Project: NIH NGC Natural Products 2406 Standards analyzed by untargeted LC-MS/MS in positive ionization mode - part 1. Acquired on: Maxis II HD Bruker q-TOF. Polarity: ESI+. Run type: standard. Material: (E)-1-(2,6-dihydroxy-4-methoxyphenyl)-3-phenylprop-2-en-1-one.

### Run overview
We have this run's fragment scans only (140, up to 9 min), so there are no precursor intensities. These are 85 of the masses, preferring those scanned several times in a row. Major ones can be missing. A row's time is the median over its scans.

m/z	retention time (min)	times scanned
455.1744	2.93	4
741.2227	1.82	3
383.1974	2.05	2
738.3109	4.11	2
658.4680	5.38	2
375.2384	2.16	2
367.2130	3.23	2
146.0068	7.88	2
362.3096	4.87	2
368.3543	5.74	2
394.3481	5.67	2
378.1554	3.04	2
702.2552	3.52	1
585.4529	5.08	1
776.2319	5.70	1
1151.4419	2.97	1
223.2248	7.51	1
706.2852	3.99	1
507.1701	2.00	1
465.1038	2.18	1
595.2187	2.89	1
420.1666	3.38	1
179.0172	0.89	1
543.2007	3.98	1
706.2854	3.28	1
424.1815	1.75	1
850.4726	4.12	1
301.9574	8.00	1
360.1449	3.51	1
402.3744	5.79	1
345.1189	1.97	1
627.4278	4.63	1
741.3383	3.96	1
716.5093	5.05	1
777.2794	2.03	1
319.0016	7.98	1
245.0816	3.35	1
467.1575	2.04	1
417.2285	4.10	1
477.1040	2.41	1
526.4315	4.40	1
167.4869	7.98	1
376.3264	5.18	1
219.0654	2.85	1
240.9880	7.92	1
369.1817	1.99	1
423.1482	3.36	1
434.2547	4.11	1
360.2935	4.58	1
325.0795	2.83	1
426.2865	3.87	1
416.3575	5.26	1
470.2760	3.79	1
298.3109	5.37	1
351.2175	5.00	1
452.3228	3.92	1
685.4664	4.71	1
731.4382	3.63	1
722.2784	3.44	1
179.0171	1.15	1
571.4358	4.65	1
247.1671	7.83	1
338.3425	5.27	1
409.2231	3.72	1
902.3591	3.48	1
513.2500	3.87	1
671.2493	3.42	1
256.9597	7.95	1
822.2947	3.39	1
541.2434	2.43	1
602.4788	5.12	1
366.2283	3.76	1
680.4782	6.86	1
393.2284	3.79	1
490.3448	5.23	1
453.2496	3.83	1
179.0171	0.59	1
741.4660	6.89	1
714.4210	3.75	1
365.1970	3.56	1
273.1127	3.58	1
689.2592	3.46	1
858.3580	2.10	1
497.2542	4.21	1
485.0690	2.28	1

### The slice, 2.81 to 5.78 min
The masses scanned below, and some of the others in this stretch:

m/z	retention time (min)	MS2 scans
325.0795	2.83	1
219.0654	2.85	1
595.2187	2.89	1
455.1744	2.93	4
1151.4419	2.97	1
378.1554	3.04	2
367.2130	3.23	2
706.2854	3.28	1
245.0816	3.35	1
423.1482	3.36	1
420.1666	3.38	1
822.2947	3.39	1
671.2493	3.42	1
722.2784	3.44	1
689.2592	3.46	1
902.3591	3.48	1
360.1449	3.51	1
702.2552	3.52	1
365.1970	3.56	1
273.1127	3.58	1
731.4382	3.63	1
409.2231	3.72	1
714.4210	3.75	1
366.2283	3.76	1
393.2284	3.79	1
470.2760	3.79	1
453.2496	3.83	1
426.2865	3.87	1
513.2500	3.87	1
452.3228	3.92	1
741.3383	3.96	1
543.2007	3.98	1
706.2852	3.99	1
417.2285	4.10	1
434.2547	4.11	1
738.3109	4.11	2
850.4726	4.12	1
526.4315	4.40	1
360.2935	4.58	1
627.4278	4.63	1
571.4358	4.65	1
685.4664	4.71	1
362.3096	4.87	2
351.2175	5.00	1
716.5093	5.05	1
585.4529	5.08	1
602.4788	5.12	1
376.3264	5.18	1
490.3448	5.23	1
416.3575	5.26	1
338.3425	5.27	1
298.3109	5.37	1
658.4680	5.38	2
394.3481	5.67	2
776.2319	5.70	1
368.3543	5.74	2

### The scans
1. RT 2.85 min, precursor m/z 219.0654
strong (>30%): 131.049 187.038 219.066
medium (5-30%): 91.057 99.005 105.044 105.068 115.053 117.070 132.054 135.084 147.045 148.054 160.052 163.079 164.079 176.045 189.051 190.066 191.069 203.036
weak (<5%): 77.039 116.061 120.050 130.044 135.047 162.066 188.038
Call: Likely formula C12H10O4 ([M+H]+, ion C12H11O4+). (p = 0.88).
Peaks: 77.039: C6H5+ | 115.053: C9H7+ | 117.070: C9H9+ | 131.049: C9H7O+ | 147.045: C9H7O2+ | 187.038: C11H7O3+ | 191.069: C11H11O3+ | 203.036: C11H7O4+ | 219.066: precursor
Candidates for C12H10O4 [M+H]+, with the chance of each: 9-methoxy-4,9-dihydrofuro[3,2-g]chromen-7-one, COC1c2occc2Cc2ccc(=O)oc21, p=0.07 | 4-methoxy-9,9a-dihydrofuro[3,2-g]chromen-7-one, COC1=C2C=COC2Cc2oc(=O)ccc21, p=0.04 | other, p=0.89

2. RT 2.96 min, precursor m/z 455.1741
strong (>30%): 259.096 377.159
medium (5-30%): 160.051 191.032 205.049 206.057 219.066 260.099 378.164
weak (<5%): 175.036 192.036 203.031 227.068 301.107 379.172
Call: Best ion formula, uncertain: C26H23N4O4+. Another ion of the same compound would help confirm this.

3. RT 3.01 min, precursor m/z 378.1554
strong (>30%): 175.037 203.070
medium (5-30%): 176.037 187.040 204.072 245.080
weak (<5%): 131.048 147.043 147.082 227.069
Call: Best ion formula, uncertain: C19H24NO7+. (p = 0.65).
Peaks: 147.043: C9H7O2+ | 187.040: C11H7O3+ | 203.070: C12H11O3+ | 245.080: C14H13O4+

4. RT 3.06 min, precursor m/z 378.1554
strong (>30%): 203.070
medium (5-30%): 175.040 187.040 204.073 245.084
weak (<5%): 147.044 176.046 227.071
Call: Best ion formula, uncertain: C19H24NO7+. (p = 0.65).
Peaks: 175.040: C10H7O3+ | 187.040: C11H7O3+ | 203.070: C12H11O3+

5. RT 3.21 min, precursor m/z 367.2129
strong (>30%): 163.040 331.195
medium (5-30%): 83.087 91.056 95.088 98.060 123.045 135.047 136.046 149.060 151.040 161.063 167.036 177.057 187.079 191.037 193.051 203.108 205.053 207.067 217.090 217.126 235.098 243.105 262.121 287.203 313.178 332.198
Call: Best ion formula, uncertain: C20H31O6+.

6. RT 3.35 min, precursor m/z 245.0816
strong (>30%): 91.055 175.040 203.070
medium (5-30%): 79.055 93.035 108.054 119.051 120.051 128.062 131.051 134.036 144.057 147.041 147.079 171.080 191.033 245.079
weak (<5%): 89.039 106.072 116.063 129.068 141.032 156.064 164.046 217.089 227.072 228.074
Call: Ion formula C14H13O4+; adduct and structure open. (p = 1.00).
Peaks: 79.055: C6H7+ | 89.039: C7H5+ | 91.055: C7H7+ | 93.035: C6H5O+ | 119.051: C8H7O+ | 147.079: C10H11O+ | 171.080: C12H11O+ | 175.040: C10H7O3+ | 191.033: C10H7O4+ | 203.070: C12H11O3+ | 245.079: precursor

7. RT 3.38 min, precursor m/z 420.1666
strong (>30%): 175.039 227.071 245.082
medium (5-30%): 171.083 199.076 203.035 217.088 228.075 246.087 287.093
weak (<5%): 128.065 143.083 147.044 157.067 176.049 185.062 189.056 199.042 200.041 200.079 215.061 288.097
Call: Likely formula C21H22O8 ([M+NH4]+, ion C21H26NO8+). (p = 0.91). Likely class: Coumarins and derivatives.
Peaks: 175.039: C10H7O3+ | 189.056: C11H9O3+ | 199.076: C13H11O2+ | 203.035: C11H7O4+ | 217.088: C13H13O3+ | 227.071: C14H11O3+ | 245.082: C14H13O4+ | 287.093: C16H15O5+
Candidates for C21H22O8 [M+NH4]+, with the chance of each: CC(=O)OC1C(OC(=O)C2(C)OC2C)c2c(ccc3ccc(=O)oc23)OC1(C)C, p=0.21 | 3'-Epoxyangeloyloxy-4'-acetoxy-3',4'-dihydroseselin, CC(=O)OC1c2c(ccc3ccc(=O)oc23)OC(C)(C)C1OC(=O)C1(C)OC1C, p=0.06 | other, p=0.73

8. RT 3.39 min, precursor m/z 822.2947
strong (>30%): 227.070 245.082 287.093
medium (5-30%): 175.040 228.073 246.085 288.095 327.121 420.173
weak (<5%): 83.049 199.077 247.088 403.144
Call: Comes out with scan 7, and the two masses fit one molecule, C21H22O8, as [M+NH4]+ there and [2M+NH4]+ here. The ion is then C42H48NO16+.
Peaks: 83.049: C5H7O+ | 175.040: C10H7O3+ | 227.070: C14H11O3+ | 245.082: C14H13O4+ | 287.093: C16H15O5+ | 327.121: C19H19O5+

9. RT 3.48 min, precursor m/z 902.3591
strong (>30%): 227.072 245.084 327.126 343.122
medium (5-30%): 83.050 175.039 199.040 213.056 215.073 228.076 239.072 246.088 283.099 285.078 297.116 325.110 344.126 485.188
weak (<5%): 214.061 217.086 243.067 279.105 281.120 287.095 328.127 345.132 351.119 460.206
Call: Best ion formula, uncertain: C48H56NO16+. Another ion of the same compound would help confirm this. (p = 0.54).
Peaks: 83.050: C5H7O+ | 175.039: C10H7O3+ | 199.040: C12H7O3+ | 213.056: C13H9O3+ | 227.072: C14H11O3+ | 239.072: C15H11O3+ | 243.067: C14H11O4+ | 297.116: C11H21O9+

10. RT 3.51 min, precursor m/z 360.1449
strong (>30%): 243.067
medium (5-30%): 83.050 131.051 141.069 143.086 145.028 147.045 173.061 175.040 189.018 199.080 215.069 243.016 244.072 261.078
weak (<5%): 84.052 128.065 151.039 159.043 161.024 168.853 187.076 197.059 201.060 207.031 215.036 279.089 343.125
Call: Likely formula C19H18O6 ([M+NH4]+, ion C19H22NO6+). (p = 0.94).
Peaks: 83.050: C5H7O+ | 131.051: C9H7O+ | 141.069: C11H9+ | 143.086: C11H11+ | 145.028: C9H5O2+ | 147.045: C9H7O2+ | 173.061: C11H9O2+ | 175.040: C10H7O3+ | 187.076: C12H11O2+ | 215.069: C13H11O3+ | 243.067: C14H11O4+
Candidates for C19H18O6 [M+NH4]+, with the chance of each: CC=C(C)C(=O)OC1C(=O)c2c(ccc3ccc(=O)oc23)OC1(C)C, p=0.18 | CC(C)=CC(=O)OC1C(=O)c2c(ccc3ccc(=O)oc23)OC1(C)C (in silico), p=0.04 | other, p=0.78

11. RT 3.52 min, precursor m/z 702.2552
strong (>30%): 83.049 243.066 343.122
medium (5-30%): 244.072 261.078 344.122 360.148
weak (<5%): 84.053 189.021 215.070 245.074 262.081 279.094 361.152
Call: Appears at about the same time as scan 10, and together they fit one molecule, C19H18O6, as [M+NH4]+ there and [2M+NH4]+ here. So this ion is probably C38H40NO12+.
Peaks: 83.049: C5H7O+ | 243.066: C14H11O4+ | 261.078: C14H13O5+ | 343.122: C12H23O11+

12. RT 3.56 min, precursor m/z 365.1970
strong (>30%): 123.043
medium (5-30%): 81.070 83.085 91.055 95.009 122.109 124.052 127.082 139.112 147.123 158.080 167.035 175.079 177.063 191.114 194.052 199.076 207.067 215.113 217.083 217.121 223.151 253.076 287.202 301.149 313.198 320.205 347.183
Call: Best ion formula, uncertain: C20H29O6+. (p = 0.55).
Peaks: 81.070: C6H9+ | 83.085: C6H11+ | 91.055: C7H7+ | 123.043: C7H7O2+ | 139.112: C9H15O+ | 167.035: C8H7O4+ | 199.076: C13H11O2+ | 207.067: C11H11O4+ | 217.121: C14H17O2+ | 223.151: C17H19+ | 287.202: C19H27O2+ | 347.183: C20H27O5+

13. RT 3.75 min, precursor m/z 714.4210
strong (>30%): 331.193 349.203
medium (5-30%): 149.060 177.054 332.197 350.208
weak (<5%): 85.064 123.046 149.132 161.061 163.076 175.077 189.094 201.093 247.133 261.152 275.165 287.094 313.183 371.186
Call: Best ion formula, uncertain: C40H60NO10+. (p = 0.74).
Peaks: 149.060: C9H9O2+ | 149.132: C11H17+ | 163.076: C10H11O2+ | 177.054: C10H9O3+ | 275.165: C17H23O3+ | 331.193: C20H27O4+

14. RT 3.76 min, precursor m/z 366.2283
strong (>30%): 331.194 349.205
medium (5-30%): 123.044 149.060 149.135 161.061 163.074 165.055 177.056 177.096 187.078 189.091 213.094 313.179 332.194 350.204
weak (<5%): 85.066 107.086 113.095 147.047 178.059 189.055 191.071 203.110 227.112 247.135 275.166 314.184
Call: Best ion formula, uncertain: C20H32NO5+. (p = 0.57).
Peaks: 123.044: C7H7O2+ | 149.060: C9H9O2+ | 161.061: C10H9O2+ | 163.074: C10H11O2+ | 165.055: C9H9O3+ | 177.056: C10H9O3+ | 189.091: C12H13O2+ | 191.071: C11H11O3+ | 313.179: C20H25O3+ | 331.194: C20H27O4+ | 349.205: C20H29O5+

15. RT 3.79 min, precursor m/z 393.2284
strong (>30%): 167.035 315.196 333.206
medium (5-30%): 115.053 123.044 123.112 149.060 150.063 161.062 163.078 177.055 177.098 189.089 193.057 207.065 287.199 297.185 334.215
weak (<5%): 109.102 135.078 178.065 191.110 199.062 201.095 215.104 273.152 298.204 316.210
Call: Likely formula C22H32O6 ([M+H]+, ion C22H33O6+). (p = 0.94).
Peaks: 109.102: C8H13+ | 115.053: C9H7+ | 123.044: C7H7O2+ | 149.060: C9H9O2+ | 167.035: C8H7O4+ | 177.055: C10H9O3+ | 189.089: C12H13O2+ | 199.062: C9H11O5+ | 207.065: C11H11O4+ | 215.104: C14H15O2+ | 273.152: C17H21O3+ | 287.199: C19H27O2+ | 297.185: C20H25O2+ | 315.196: C20H27O3+ | 333.206: C20H29O4+
Candidates, with the chance of each: CC(=O)OC(C)CCCCCCCCCC1Cc2cc(O)cc(O)c2C(=O)O1 as [M+H]+ (in silico), p=0.07 | CC(=O)OC(CCCCCCCCCC(C)O)Cc1cc(O)cc(O)c1C(=O)O as [M+H-H2O]+, p=0.06 | other, p=0.87

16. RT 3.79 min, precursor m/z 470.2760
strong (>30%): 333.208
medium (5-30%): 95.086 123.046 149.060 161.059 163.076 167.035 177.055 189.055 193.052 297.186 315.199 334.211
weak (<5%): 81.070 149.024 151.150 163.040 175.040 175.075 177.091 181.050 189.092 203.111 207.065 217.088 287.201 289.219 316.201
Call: Best ion formula, uncertain: C24H40NO8+. (p = 0.53).
Peaks: 95.086: C7H11+ | 123.046: C7H7O2+ | 149.060: C9H9O2+ | 161.059: C10H9O2+ | 163.076: C10H11O2+ | 167.035: C8H7O4+ | 177.055: C10H9O3+ | 189.055: C11H9O3+ | 207.065: C11H11O4+ | 333.208: C20H29O4+

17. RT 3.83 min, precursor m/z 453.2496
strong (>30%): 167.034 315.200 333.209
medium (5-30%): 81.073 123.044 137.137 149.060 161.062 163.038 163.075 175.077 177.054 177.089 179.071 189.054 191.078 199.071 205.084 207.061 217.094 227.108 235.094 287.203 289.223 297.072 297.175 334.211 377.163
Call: Best ion formula, uncertain: C24H37O8+. (p = 0.55).
Peaks: 123.044: C7H7O2+ | 149.060: C9H9O2+ | 163.038: C9H7O3+ | 163.075: C10H11O2+ | 167.034: C8H7O4+ | 175.077: C11H11O2+ | 177.054: C10H9O3+ | 179.071: C10H11O3+ | 189.054: C11H9O3+ | 205.084: C12H13O3+ | 227.108: C15H15O2+ | 235.094: C13H15O4+ | 287.203: C19H27O2+ | 333.209: C20H29O4+

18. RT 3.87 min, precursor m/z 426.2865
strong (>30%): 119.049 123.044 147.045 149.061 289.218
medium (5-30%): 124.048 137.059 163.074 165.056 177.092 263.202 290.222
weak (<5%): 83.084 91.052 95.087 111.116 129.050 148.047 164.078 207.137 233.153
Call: Best ion formula, uncertain: C23H40NO6+. (p = 0.79).
Peaks: 119.049: C8H7O+ | 123.044: C7H7O2+ | 137.059: C8H9O2+ | 147.045: C9H7O2+ | 149.061: C9H9O2+ | 163.074: C10H11O2+ | 165.056: C9H9O3+ | 177.092: C11H13O2+ | 263.202: C17H27O2+ | 289.218: C19H29O2+

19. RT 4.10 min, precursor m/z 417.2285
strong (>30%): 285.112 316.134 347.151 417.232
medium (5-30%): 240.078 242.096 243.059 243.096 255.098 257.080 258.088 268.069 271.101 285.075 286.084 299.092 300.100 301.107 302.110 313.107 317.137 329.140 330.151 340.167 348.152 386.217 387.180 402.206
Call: [M+H]+ of C24H32O6: schisandrin A, COc1cc2c(c(OC)c1OC)-c1c(cc(OC)c(OC)c1OC)CC(C)C(C)C2, or an isomer much like it. (p = 1.00).
Peaks: 257.080: C15H13O4+ | 285.112: C17H17O4+ | 301.107: C17H17O5+ | 329.140: C19H21O5+ | 347.151: C19H23O6+ | 387.180: C22H27O6+ | 417.232: precursor

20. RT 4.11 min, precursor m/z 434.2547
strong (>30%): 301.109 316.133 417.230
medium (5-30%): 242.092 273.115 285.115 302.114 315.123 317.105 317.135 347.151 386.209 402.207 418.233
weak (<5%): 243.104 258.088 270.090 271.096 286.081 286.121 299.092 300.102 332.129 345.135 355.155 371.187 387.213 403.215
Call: Comes out with scan 19, and together they fit one molecule, C24H32O6, as [M+H]+ there and [M+NH4]+ here. [M+NH4]+ of C24H32O6, probably schisandrin A, COc1cc2c(c(OC)c1OC)-c1c(cc(OC)c(OC)c1OC)CC(C)C(C)C2. (p = 0.86). Likely class: Tannins.
Peaks: 273.115: C16H17O4+ | 347.151: C19H23O6+ | 403.215: C23H31O6+ | 417.230: C24H33O6+
Candidates for C24H32O6 [M+NH4]+, with the chance of each: schisandrin A, COc1cc2c(c(OC)c1OC)-c1c(cc(OC)c(OC)c1OC)CC(C)C(C)C2, p=0.86 | other, p=0.14

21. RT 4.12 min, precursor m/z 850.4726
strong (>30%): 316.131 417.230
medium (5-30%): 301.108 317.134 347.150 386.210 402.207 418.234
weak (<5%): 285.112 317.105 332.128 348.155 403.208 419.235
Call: Comes out with scan 19, and the two masses fit one molecule, C24H32O6, as [M+H]+ there and [2M+NH4]+ here. Tentatively schisandrin A, COc1cc2c(c(OC)c1OC)-c1c(cc(OC)c(OC)c1OC)CC(C)C(C)C2 or a related isomer (C24H32O6, [2M+NH4]+). Another ion of the same compound would help confirm this. (p = 0.54).
Peaks: 301.108: C17H17O5+ | 316.131: C21H18NO2+ | 347.150: C19H23O6+ | 386.210: C26H28NO2+ | 402.207: C26H28NO3+

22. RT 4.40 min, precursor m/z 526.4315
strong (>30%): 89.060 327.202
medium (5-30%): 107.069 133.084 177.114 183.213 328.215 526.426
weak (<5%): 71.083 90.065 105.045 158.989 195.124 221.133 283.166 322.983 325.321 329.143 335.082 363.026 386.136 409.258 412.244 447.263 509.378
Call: Ion formula C27H60NO8+; adduct and structure open. (p = 0.97).
Peaks: 107.069: C4H11O3+ | 327.202: C14H31O8+ | 526.426: precursor

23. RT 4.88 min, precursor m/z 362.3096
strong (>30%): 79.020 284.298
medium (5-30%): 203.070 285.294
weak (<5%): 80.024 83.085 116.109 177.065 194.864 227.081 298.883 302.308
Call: Best ion formula, uncertain: C23H40NO2+. This scan alone may not settle the call. Some main peaks are unassigned, so the spectrum may be mixed.

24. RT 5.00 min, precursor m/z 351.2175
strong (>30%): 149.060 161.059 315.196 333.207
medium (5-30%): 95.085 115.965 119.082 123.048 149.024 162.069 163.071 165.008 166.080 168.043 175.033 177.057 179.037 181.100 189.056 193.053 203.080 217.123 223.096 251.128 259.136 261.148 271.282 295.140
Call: Likely formula C20H30O5 ([M+H]+, ion C20H31O5+). (p = 0.92).
Peaks: 95.085: C7H11+ | 149.024: C8H5O3+ | 149.060: C9H9O2+ | 161.059: C10H9O2+ | 177.057: C10H9O3+ | 181.100: C14H13+ | 189.056: C11H9O3+ | 217.123: C14H17O2+ | 223.096: C12H15O4+ | 251.128: C14H19O4+ | 261.148: C16H21O3+ | 315.196: C20H27O3+ | 333.207: C20H29O4+
Candidates for C20H30O5 [M+H]+, with the chance of each: CC(O)CCCCCCCCCC1Cc2cc(O)cc(O)c2C(=O)O1, p=0.25 | CCCC(O)CCCCCCCC1Cc2cc(O)cc(O)c2C(=O)O1, p=0.11 | CCC(O)CCCCCCCCC1Cc2cc(O)cc(O)c2C(=O)O1, p=0.10 | CCCCCC(O)CCCCCC1Cc2cc(O)cc(O)c2C(=O)O1, p=0.04 | other, p=0.50

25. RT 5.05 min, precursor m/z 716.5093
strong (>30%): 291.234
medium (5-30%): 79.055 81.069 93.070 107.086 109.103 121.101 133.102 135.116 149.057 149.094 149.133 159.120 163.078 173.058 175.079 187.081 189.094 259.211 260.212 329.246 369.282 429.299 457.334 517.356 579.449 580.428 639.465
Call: Best ion formula, uncertain: C42H70NO8+. (p = 0.56).
Peaks: 79.055: C6H7+ | 81.069: C6H9+ | 93.070: C7H9+ | 107.086: C8H11+ | 109.103: C8H13+ | 121.101: C9H13+ | 133.102: C10H13+ | 135.116: C10H15+ | 149.133: C11H17+ | 291.234: C19H31O2+ | 329.246: C22H33O2+ | 369.282: C25H37O2+ | 429.299: C27H41O4+ | 457.334: C29H45O4+ | 517.356: C31H49O6+ | 639.465: C40H63O6+

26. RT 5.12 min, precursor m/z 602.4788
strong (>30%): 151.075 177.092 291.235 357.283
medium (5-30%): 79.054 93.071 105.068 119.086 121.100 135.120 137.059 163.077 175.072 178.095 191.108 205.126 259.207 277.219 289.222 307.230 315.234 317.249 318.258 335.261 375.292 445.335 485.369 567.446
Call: Best ion formula, uncertain: C37H64NO5+.
Peaks: 79.054: C6H7+ | 93.071: C7H9+ | 119.086: C9H11+ | 121.100: C9H13+ | 137.059: C8H9O2+ | 151.075: C9H11O2+ | 163.077: C10H11O2+ | 177.092: C11H13O2+ | 191.108: C12H15O2+ | 259.207: C18H27O+ | 277.219: C18H29O2+ | 291.235: C19H31O2+ | 315.234: C21H31O2+ | 317.249: C21H33O2+ | 335.261: C21H35O3+ | 357.283: C24H37O2+ | 375.292: C24H39O3+ | 445.335: C28H45O4+ | 567.446: C37H59O4+

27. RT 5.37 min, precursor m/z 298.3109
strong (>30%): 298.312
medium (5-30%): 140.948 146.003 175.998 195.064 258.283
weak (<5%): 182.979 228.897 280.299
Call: Best ion formula, uncertain: C19H40NO+.

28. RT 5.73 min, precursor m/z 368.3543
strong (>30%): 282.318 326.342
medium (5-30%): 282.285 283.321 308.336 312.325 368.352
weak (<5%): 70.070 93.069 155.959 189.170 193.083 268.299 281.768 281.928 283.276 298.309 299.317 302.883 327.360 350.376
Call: Ion formula C23H46NO2+; adduct and structure open. (p = 0.99).
Peaks: 282.318: C19H40N+ | 312.325: C20H42NO+ | 326.342: C21H44NO+ | 368.352: precursor

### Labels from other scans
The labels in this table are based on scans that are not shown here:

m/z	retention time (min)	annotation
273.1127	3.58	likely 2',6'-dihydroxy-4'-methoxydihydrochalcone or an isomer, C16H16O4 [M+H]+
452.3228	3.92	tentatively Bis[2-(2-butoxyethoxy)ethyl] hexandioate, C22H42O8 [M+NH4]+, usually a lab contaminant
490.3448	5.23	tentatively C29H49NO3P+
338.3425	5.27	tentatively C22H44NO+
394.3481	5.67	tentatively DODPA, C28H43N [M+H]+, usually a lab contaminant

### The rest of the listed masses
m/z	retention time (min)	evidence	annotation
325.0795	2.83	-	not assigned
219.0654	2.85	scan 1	probably C12H10O4 [M+H]+
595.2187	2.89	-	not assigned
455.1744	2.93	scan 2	tentatively C26H23N4O4+
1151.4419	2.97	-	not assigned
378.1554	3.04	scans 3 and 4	tentatively C19H24NO7+
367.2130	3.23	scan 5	tentatively C20H31O6+
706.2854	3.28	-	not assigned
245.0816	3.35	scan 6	C14H13O4+
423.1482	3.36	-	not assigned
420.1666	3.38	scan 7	probably C21H22O8 [M+NH4]+
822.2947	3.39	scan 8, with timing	probably [2M+NH4]+ of the molecule that gives 420.1666 (C21H22O8)
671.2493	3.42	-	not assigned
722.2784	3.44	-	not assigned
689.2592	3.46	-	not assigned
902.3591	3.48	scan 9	tentatively C48H56NO16+
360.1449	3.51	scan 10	probably C19H18O6 [M+NH4]+
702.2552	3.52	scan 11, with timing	probably [2M+NH4]+ of the molecule that gives 360.1449 (C19H18O6)
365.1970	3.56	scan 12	tentatively C20H29O6+
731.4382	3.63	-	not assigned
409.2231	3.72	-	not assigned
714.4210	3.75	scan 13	tentatively C40H60NO10+
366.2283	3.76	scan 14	tentatively C20H32NO5+
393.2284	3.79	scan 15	probably C22H32O6 [M+H]+
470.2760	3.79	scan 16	tentatively C24H40NO8+
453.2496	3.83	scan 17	tentatively C24H37O8+
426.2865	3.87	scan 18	tentatively C23H40NO6+
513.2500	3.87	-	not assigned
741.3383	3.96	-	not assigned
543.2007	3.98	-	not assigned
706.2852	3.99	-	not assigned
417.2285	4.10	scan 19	schisandrin A or an isomer, C24H32O6 [M+H]+
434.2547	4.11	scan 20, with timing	probably [M+NH4]+ of the molecule that gives 417.2285 (schisandrin A or an isomer)
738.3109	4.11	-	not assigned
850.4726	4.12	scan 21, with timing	probably [2M+NH4]+ of the molecule that gives 417.2285 (schisandrin A or an isomer)
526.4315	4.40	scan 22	C27H60NO8+
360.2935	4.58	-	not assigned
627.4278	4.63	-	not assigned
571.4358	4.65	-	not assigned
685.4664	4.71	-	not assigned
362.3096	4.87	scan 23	tentatively C23H40NO2+ (the spectrum may be mixed)
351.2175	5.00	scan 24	probably C20H30O5 [M+H]+
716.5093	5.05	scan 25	tentatively C42H70NO8+
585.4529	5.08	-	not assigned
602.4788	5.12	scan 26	tentatively C37H64NO5+
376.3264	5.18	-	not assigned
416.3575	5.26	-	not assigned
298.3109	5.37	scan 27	tentatively C19H40NO+
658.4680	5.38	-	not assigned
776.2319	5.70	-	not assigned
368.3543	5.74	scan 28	C23H46NO2+

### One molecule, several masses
- At 3.38 min, 2 masses probably come from one molecule, C21H22O8: 420.1666 [M+NH4]+ and 822.2947 [2M+NH4]+.
- At 3.51 min, 2 masses probably come from one molecule, C19H18O6: 360.1449 [M+NH4]+ and 702.2552 [2M+NH4]+.
- At 4.10 min, 3 masses probably come from one molecule, schisandrin A or an isomer (C24H32O6): 417.2285 [M+H]+, 434.2547 [M+NH4]+ and 850.4726 [2M+NH4]+.